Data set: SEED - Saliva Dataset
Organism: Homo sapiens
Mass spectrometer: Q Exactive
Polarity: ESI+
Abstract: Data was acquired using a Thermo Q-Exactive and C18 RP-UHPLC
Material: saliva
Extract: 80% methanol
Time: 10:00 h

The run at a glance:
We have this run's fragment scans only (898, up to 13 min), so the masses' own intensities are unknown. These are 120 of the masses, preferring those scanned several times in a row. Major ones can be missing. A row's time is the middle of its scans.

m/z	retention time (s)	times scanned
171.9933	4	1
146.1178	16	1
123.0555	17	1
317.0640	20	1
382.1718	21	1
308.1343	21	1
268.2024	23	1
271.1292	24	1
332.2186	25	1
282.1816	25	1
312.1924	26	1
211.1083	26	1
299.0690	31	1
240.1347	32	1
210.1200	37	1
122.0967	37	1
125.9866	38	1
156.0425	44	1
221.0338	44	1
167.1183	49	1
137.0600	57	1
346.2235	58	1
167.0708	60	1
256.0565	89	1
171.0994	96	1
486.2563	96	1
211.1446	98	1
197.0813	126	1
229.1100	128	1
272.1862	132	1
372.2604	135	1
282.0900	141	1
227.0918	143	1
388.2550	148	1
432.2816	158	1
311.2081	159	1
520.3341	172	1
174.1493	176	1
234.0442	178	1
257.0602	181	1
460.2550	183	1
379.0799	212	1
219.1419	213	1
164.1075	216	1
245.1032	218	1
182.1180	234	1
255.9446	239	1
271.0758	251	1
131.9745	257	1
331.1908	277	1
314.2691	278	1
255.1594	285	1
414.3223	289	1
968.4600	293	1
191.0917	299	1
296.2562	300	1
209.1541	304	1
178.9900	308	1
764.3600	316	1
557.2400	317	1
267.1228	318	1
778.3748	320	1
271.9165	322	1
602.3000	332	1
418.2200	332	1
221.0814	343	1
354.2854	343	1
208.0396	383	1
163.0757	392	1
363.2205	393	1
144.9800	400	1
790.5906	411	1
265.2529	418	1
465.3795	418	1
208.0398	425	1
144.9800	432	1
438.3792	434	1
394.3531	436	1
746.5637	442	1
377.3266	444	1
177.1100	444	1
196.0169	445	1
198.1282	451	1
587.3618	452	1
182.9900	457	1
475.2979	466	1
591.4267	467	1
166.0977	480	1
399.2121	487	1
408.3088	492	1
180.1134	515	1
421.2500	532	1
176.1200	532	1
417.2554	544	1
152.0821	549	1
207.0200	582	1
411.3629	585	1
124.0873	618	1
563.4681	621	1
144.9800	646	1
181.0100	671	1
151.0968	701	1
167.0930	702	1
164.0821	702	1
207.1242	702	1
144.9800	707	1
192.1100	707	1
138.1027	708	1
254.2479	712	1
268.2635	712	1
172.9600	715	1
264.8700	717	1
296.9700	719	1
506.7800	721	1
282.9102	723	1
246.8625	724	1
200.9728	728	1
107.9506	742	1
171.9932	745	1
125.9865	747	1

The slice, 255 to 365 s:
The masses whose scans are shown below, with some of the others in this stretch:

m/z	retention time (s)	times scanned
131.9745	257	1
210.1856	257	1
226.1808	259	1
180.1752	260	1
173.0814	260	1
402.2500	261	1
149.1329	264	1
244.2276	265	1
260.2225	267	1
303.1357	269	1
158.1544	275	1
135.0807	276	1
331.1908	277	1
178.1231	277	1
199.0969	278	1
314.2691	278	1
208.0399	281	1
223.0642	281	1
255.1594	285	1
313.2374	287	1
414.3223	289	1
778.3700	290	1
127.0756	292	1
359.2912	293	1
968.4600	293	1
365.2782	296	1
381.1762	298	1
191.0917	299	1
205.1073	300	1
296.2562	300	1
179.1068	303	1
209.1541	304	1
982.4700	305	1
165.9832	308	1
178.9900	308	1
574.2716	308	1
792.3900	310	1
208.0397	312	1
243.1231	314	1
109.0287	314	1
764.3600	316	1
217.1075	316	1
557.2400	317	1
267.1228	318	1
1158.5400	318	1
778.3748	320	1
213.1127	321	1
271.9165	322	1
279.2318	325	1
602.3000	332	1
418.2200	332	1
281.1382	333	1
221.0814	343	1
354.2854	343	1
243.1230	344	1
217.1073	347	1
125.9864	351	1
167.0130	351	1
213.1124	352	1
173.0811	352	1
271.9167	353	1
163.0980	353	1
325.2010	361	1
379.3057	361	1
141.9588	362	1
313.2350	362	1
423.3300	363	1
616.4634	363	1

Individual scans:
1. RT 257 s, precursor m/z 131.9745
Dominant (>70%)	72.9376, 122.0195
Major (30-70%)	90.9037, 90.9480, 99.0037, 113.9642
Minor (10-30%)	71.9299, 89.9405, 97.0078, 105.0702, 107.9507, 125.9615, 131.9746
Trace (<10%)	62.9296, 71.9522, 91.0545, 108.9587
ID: Likely inorganic or metal-containing ion. (p = 0.80)

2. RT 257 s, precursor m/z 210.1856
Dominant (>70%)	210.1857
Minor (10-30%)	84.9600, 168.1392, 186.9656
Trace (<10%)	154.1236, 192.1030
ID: Tentative composition C13H24NO+. This scan alone may not settle the call.

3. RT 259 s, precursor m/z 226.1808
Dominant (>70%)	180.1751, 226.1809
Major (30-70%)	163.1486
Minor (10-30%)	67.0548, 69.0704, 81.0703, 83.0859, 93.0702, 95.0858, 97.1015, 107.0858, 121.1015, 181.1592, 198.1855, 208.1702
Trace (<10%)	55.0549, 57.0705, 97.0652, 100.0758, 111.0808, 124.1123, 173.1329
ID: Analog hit: FA 13:1;O2 | [M+H-H2O]+ | delta -0.9840 | +HN -O. (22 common, 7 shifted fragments) Ion formula C13H24NO2+. Suggests O replaced by NH (such as acid to amide). The scaffold is a hypothesis.
Peak assignments: 55.0549 C4H7+; 57.0705 C4H9+; 67.0548 C5H7+; 69.0704 C5H9+; 81.0703 C6H9+; 83.0859 C6H11+; 93.0702 C7H9+; 95.0858 C7H11+; 97.0652 C6H9O+; 97.1015 C7H13+; 100.0758 C5H10NO+; 107.0858 C8H11+; 111.0808 C7H11O+; 121.1015 C9H13+; 124.1123 C8H14N+; 163.1486 C12H19+; 180.1751 C12H22N+; 181.1592 C12H21O+; 226.1809 precursor

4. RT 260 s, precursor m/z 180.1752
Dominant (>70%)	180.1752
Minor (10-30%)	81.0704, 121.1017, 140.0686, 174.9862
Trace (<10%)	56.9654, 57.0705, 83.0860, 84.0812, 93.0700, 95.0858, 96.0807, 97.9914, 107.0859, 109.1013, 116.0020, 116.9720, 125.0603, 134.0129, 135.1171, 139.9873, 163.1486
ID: The ion is C12H22N+. May be an in-source fragment. (p = 1.00).
Peak assignments: 57.0705 C4H9+; 81.0704 C6H9+; 83.0860 C6H11+; 84.0812 C5H10N+; 93.0700 C7H9+; 95.0858 C7H11+; 96.0807 C6H10N+; 107.0859 C8H11+; 109.1013 C8H13+; 121.1017 C9H13+; 135.1171 C10H15+; 163.1486 C12H19+; 180.1752 precursor

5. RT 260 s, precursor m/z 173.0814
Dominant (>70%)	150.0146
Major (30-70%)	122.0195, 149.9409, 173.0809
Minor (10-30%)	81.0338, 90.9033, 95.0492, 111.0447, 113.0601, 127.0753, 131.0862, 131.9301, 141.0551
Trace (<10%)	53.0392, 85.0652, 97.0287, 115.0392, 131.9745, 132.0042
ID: Tentative composition C8H13O4+. Much of the strong signal is not assigned to this ion.

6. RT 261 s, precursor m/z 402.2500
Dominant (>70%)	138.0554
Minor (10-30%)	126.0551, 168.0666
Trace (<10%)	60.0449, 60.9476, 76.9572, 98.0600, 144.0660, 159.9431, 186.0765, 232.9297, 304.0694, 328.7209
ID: C20H36NO7+; most likely C20H35NO7 as [M+H]+. No structure assigned. (p = 0.79). Likely class: Organooxygen compounds.
Peak assignments: 60.0449 C2H6NO+; 126.0551 C6H8NO2+; 138.0554 C7H8NO2+; 144.0660 C6H10NO3+; 168.0666 C8H10NO3+; 186.0765 C8H12NO4+

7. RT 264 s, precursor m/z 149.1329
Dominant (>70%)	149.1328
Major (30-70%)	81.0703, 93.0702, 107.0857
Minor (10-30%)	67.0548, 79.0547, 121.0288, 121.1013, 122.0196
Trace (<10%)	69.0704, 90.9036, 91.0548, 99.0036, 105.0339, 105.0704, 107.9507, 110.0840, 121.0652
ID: The ion is C11H17+. (p = 1.00).
Peak assignments: 67.0548 C5H7+; 69.0704 C5H9+; 79.0547 C6H7+; 81.0703 C6H9+; 91.0548 C7H7+; 93.0702 C7H9+; 105.0704 C8H9+; 107.0857 C8H11+; 121.1013 C9H13+; 149.1328 precursor

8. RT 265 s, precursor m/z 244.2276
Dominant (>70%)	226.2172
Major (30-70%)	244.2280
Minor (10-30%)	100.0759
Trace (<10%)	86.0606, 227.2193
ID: C14H30NO2+; most likely C14H29NO2 as [M+H]+. No structure assigned. (p = 0.95).
Peak assignments: 86.0606 C4H8NO+; 100.0759 C5H10NO+; 226.2172 C14H28NO+; 244.2280 precursor

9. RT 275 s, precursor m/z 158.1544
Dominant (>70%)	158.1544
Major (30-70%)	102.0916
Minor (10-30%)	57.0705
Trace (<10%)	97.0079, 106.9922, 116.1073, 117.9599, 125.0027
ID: C9H20NO+; most likely C9H19NO as [M+H]+. No structure assigned. (p = 0.96).
Peak assignments: 57.0705 C4H9+; 102.0916 C5H12NO+; 158.1544 precursor

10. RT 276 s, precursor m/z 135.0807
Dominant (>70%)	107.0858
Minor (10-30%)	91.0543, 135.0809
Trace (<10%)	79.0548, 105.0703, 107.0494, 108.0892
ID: The ion is C9H11O+. (p = 1.00). Likely class: Benzene and substituted derivatives.
Peak assignments: 79.0548 C6H7+; 91.0543 C7H7+; 105.0703 C8H9+; 107.0494 C7H7O+; 107.0858 C8H11+; 135.0809 precursor

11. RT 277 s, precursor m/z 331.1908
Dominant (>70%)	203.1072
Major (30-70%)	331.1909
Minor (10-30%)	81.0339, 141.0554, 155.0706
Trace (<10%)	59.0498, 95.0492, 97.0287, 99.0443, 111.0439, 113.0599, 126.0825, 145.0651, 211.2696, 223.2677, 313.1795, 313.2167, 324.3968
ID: The ion is C20H27O4+. (p = 1.00).
Peak assignments: 59.0498 C3H7O+; 81.0339 C5H5O+; 95.0492 C6H7O+; 97.0287 C5H5O2+; 99.0443 C5H7O2+; 111.0439 C6H7O2+; 113.0599 C6H9O2+; 141.0554 C7H9O3+; 145.0651 C10H9O+; 155.0706 C8H11O3+; 203.1072 C13H15O2+; 313.1795 C20H25O3+; 331.1909 precursor

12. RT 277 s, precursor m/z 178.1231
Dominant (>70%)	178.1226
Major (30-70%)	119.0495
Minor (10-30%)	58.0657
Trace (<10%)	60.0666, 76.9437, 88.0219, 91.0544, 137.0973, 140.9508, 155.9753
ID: The ion is C11H16NO+. (p = 1.00).
Structure candidates for C11H16NO [M]+, most likely first: 0.23 trimethyl(phenacyl)azanium, C[N+](C)(C)CC(=O)c1ccccc1; 0.18 (3-formylphenyl)methyl-trimethylazanium, C[N+](C)(C)Cc1cccc(C=O)c1; 0.17 (2-formylphenyl)methyl-trimethylazanium, C[N+](C)(C)Cc1ccccc1C=O; 0.04 (4-formylphenyl)methyl-trimethylazanium, C[N+](C)(C)Cc1ccc(C=O)cc1; 0.38 something else
Peak assignments: 58.0657 C3H8N+; 91.0544 C7H7+; 119.0495 C8H7O+; 137.0973 C9H13O+; 178.1226 precursor

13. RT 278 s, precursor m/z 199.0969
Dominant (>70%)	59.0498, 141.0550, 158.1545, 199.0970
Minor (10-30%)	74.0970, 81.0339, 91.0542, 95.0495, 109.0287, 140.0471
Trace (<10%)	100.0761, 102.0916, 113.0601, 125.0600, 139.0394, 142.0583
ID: The ion is C10H15O4+. (p = 0.99).
Peak assignments: 59.0498 C3H7O+; 81.0339 C5H5O+; 91.0542 C7H7+; 95.0495 C6H7O+; 109.0287 C6H5O2+; 113.0601 C6H9O2+; 125.0600 C7H9O2+; 140.0471 C7H8O3+•; 141.0550 C7H9O3+; 199.0970 precursor

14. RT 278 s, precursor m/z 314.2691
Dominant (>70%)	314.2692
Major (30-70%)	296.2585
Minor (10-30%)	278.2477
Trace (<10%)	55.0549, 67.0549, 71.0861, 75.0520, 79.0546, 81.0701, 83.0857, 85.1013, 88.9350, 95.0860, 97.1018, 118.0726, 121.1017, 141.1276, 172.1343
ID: The ion is C18H36NO3+. (p = 0.99).
Peak assignments: 55.0549 C4H7+; 67.0549 C5H7+; 71.0861 C5H11+; 79.0546 C6H7+; 81.0701 C6H9+; 83.0857 C6H11+; 85.1013 C6H13+; 95.0860 C7H11+; 97.1018 C7H13+; 121.1017 C9H13+; 141.1276 C9H17O+; 172.1343 C9H18NO2+; 278.2477 C18H32NO+; 296.2585 C18H34NO2+; 314.2692 precursor

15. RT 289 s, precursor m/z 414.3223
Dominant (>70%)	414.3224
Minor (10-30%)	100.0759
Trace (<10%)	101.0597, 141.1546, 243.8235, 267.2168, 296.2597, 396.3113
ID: Tentative composition C23H44NO5+. (p = 0.87).
Structure candidates for C23H43NO5 [M+H]+, most likely first: 0.12 18-(4-carboxybutylamino)-18-oxooctadecanoic acid, O=C(O)CCCCCCCCCCCCCCCCC(=O)NCCCCC(=O)O (in silico); 0.88 something else
Peak assignments: 100.0759 C5H10NO+; 101.0597 C5H9O2+; 296.2597 C18H34NO2+; 396.3113 C23H42NO4+; 414.3224 precursor

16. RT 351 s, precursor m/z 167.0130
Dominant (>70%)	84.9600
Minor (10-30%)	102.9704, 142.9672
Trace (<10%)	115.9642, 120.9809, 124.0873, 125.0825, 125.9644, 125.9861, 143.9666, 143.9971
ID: Likely inorganic or metal-containing ion. (p = 0.80)

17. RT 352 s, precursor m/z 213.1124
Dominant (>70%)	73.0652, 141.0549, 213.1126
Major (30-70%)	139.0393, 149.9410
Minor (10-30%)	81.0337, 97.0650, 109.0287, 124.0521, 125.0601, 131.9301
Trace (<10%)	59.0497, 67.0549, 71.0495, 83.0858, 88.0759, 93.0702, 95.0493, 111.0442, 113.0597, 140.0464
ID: C11H17O4+; most likely C11H16O4 as [M+H]+. No structure assigned. (p = 0.85).
Peak assignments: 59.0497 C3H7O+; 73.0652 C4H9O+; 81.0337 C5H5O+; 95.0493 C6H7O+; 97.0650 C6H9O+; 109.0287 C6H5O2+; 113.0597 C6H9O2+; 124.0521 C7H8O2+•; 125.0601 C7H9O2+; 139.0393 C7H7O3+; 141.0549 C7H9O3+; 213.1126 precursor

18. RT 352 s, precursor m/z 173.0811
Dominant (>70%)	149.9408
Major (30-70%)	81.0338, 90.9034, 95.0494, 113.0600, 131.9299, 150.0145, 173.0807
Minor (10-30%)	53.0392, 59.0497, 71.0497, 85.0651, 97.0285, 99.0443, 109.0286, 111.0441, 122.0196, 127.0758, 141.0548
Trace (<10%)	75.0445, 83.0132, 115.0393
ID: Tentative composition C8H13O4+. (p = 0.85).
Peak assignments: 53.0392 C4H5+; 59.0497 C3H7O+; 71.0497 C4H7O+; 75.0445 C3H7O2+; 81.0338 C5H5O+; 83.0132 C4H3O2+; 85.0651 C5H9O+; 95.0494 C6H7O+; 97.0285 C5H5O2+; 99.0443 C5H7O2+; 109.0286 C6H5O2+; 111.0441 C6H7O2+; 113.0600 C6H9O2+; 115.0393 C5H7O3+; 127.0758 C7H11O2+; 141.0548 C7H9O3+; 173.0807 precursor

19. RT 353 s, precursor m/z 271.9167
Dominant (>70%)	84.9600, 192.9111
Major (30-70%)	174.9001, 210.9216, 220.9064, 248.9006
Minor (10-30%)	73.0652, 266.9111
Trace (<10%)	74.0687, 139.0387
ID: Likely inorganic or metal-containing ion. (p = 0.80)

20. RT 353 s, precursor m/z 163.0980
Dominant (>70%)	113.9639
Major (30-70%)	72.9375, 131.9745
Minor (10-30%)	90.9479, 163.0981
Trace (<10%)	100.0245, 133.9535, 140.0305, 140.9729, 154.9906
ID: Tentative composition C8H11N4+. The call may need more than this one scan. Much of the strong signal is not assigned to this ion.

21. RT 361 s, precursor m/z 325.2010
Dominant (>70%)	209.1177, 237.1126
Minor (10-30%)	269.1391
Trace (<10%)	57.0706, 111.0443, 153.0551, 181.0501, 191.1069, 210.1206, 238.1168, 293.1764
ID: C18H29O5+; most likely C18H28O5 as [M+H]+. No structure assigned. (p = 0.84).
Peak assignments: 57.0706 C4H9+; 111.0443 C6H7O2+; 153.0551 C8H9O3+; 181.0501 C9H9O4+; 191.1069 C12H15O2+; 209.1177 C12H17O3+; 237.1126 C13H17O4+; 269.1391 C14H21O5+; 293.1764 C17H25O4+

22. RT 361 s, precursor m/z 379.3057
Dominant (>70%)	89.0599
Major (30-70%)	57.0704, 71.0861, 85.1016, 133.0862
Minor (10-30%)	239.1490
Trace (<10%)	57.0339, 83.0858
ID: [M+H]+ of C20H42O6; a weak lead is 2-[2-[2-[2-(2-decoxyethoxy)ethoxy]ethoxy]ethoxy]ethanol, CCCCCCCCCCOCCOCCOCCOCCOCCO or something close to it. (p = 0.62). Likely class: Organooxygen compounds.
Peak assignments: 57.0339 C3H5O+; 57.0704 C4H9+; 71.0861 C5H11+; 83.0858 C6H11+; 85.1016 C6H13+; 89.0599 C4H9O2+; 133.0862 C6H13O3+; 239.1490 C10H23O6+

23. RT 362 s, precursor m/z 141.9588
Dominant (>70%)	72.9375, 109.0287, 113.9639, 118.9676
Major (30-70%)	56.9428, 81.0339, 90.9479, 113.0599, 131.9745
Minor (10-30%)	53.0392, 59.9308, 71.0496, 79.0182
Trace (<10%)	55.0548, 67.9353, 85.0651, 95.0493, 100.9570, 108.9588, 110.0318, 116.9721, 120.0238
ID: Likely inorganic or metal-containing ion. (p = 0.80)

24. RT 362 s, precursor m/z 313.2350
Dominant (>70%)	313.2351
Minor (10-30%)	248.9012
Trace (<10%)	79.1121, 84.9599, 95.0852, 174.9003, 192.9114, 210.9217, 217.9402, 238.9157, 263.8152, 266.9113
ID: The ion is C16H34NaO4+. This ion alone may not settle the call.

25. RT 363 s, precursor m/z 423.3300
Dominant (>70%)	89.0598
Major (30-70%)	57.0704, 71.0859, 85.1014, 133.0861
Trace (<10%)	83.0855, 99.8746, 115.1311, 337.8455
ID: [M+H]+ of C22H46O7; a weak lead is CCCCCCCCCCOCCOCCOCCOCCOCCOCCO or something close to it. (p = 0.59). Likely class: Organooxygen compounds.
Peak assignments: 57.0704 C4H9+; 71.0859 C5H11+; 83.0855 C6H11+; 85.1014 C6H13+; 89.0598 C4H9O2+; 133.0861 C6H13O3+

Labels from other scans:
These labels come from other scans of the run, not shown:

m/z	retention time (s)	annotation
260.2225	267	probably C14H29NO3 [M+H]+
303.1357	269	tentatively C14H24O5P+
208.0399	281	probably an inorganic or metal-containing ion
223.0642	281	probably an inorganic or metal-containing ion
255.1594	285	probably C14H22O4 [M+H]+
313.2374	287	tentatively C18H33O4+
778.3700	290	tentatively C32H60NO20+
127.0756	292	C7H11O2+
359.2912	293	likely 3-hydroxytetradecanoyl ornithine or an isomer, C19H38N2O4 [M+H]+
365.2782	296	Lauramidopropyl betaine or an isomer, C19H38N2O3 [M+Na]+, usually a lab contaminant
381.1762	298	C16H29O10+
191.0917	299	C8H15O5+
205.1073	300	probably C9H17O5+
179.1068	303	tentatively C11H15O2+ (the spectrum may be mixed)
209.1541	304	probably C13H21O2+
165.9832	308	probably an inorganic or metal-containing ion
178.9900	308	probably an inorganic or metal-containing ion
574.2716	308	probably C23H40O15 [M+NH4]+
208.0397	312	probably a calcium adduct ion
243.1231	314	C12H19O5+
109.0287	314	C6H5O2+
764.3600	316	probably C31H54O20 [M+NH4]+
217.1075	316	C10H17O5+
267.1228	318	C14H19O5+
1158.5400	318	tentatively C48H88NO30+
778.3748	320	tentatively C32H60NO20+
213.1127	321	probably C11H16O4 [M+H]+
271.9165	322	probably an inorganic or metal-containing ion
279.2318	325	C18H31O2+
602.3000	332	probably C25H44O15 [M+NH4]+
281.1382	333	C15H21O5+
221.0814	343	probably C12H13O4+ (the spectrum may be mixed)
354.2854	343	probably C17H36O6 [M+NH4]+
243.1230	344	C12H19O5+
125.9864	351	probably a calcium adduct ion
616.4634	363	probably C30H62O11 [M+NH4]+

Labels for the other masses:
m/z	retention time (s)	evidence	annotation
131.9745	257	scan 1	probably an inorganic or metal-containing ion
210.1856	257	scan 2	tentatively C13H24NO+
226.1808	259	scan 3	C13H24NO2+
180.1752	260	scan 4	C12H22N+
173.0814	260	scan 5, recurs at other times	tentatively C8H13O4+ (the spectrum may be mixed) (perhaps background, or a peak's tail)
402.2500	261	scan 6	probably C20H35NO7 [M+H]+
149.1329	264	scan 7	C11H17+
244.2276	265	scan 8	probably C14H29NO2 [M+H]+
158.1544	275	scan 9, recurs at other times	probably C9H19NO [M+H]+ (perhaps background, or a peak's tail)
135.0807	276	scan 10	C9H11O+
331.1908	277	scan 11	C20H27O4+
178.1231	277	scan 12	C11H16NO+
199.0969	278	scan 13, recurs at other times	C10H15O4+ (perhaps background, or a peak's tail)
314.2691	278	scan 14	C18H36NO3+
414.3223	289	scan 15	tentatively C23H44NO5+
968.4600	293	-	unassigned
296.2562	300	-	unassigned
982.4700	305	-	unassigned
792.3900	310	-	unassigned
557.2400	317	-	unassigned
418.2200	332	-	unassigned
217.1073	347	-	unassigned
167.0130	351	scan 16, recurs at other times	probably an inorganic or metal-containing ion (perhaps background, or a peak's tail)
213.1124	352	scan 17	probably C11H16O4 [M+H]+
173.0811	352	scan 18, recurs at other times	tentatively C8H13O4+ (perhaps background, or a peak's tail)
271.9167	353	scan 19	probably an inorganic or metal-containing ion
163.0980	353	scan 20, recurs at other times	tentatively C8H11N4+ (the spectrum may be mixed) (perhaps background, or a peak's tail)
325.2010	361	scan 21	probably C18H28O5 [M+H]+
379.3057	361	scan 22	tentatively 2-[2-[2-[2-(2-decoxyethoxy)ethoxy]ethoxy]ethoxy]ethanol or an isomer, C20H42O6 [M+H]+, usually a lab contaminant
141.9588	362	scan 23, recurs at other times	probably an inorganic or metal-containing ion (perhaps background, or a peak's tail)
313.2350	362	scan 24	probably C16H34NaO4+
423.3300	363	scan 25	tentatively CCCCCCCCCCOCCOCCOCCOCCOCCOCCO or an isomer, C22H46O7 [M+H]+, usually a lab contaminant